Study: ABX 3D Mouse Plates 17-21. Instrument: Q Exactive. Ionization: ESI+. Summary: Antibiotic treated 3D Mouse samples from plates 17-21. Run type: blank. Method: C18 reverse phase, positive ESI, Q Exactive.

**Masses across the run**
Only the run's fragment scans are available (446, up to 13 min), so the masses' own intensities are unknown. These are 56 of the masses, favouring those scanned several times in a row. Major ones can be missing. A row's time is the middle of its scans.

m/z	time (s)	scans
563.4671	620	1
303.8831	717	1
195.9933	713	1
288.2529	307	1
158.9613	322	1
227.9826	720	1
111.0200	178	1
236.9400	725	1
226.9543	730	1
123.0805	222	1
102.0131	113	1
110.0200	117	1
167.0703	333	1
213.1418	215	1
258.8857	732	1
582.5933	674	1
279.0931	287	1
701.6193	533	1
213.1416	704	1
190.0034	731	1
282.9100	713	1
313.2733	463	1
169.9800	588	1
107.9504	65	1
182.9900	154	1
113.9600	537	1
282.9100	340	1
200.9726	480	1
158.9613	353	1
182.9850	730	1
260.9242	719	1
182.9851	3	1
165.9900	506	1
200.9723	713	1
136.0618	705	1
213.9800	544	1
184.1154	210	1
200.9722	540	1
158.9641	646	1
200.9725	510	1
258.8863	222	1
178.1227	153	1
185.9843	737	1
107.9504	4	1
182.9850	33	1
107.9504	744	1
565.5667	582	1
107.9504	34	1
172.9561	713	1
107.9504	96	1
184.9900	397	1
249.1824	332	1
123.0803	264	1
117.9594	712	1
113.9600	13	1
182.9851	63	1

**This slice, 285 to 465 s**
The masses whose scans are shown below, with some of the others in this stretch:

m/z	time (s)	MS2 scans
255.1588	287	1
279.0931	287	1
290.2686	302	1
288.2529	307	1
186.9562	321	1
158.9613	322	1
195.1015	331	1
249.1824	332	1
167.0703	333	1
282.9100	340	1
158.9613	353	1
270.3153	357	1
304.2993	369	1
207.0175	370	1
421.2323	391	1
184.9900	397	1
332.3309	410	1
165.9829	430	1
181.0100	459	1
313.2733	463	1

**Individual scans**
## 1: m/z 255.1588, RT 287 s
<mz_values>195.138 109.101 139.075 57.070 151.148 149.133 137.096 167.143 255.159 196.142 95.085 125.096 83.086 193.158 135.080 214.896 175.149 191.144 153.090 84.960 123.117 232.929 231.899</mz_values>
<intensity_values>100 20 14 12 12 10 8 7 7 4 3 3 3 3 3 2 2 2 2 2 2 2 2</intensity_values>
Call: Assigned product ions: 195.138 C12H19O2+, 139.075 C8H11O2+, 109.101 C8H13+. Likely formula C14H22O4 ([M+H]+, ion C14H23O4+).

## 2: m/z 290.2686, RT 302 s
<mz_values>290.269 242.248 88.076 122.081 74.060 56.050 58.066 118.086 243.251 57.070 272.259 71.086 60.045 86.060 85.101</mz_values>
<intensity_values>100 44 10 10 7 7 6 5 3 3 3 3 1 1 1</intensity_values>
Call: Peaks explained: 242.248 C15H32NO+, 122.081 C4H12NO3+, 88.076 C4H10NO+, 74.060 C3H8NO+, 58.066 C3H8N+, 56.050 C3H6N+. Ion formula C16H36NO3+; adduct and structure open. Class: Organonitrogen compounds.

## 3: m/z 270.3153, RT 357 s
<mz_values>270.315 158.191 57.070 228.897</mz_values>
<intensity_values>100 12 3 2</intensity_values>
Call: Assigned product ions: 158.191 C10H24N+, 57.070 C4H9+. Ion formula C18H40N+; adduct and structure open. Class: Organonitrogen compounds.

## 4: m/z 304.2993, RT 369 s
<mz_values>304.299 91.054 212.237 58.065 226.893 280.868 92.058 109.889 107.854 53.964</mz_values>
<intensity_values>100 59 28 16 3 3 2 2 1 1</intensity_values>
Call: Fragment formulas: 212.237 C14H30N+, 91.054 C7H7+, 58.065 C3H8N+. [M]+ of C21H38N: Benzododecinium, CCCCCCCCCCCC[N+](C)(C)Cc1ccccc1, or an isomer much like it. Class: Benzene and substituted derivatives.

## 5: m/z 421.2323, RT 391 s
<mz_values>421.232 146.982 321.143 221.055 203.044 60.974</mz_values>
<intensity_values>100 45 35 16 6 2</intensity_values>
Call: Peaks explained: 321.143 C12H27NaO6P+, 221.055 C6H15NaO5P+, 203.044 C6H13NaO4P+, 146.982 C2H5NaO4P+. Likely formula C18H39O7P ([M+Na]+, ion C18H39NaO7P+). Class: Organic phosphoric acids and derivatives.
Possible structures for C18H39O7P [M+Na]+ (probability): Tri(butoxyethyl)phosphate, CCCCOCCOP(=O)(OCCOCCCC)OCCOCCCC: 17%; none of these: 83%

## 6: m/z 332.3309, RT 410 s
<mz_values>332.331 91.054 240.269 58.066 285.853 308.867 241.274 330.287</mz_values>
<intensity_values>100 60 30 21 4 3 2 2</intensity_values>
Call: Ion formula C23H42N+; adduct and structure open. Class: Benzene and substituted derivatives.

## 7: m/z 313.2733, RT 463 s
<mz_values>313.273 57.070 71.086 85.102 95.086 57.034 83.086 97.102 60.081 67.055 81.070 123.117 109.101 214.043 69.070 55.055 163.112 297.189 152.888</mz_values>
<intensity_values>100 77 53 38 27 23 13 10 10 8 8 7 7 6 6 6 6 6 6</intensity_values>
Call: Ion formula C19H37O3+; adduct and structure open. Class: Glycerolipids.

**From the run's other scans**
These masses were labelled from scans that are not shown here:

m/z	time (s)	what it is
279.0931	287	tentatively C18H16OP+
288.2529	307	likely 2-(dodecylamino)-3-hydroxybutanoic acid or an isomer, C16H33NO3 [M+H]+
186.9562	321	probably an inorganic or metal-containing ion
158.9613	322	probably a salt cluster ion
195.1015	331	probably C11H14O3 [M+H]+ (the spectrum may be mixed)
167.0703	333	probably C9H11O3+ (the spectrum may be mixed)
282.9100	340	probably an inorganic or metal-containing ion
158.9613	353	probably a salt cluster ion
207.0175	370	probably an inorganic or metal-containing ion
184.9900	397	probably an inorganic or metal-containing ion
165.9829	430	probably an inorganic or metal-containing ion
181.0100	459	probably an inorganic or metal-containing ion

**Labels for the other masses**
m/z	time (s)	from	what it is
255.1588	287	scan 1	probably C14H22O4 [M+H]+
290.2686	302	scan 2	C16H36NO3+
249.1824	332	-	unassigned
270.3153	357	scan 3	C18H40N+
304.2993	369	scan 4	Benzododecinium or an isomer, C21H38N [M]+, usually a lab contaminant
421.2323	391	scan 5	probably C18H39O7P [M+Na]+
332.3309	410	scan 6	C23H42N+
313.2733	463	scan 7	C19H37O3+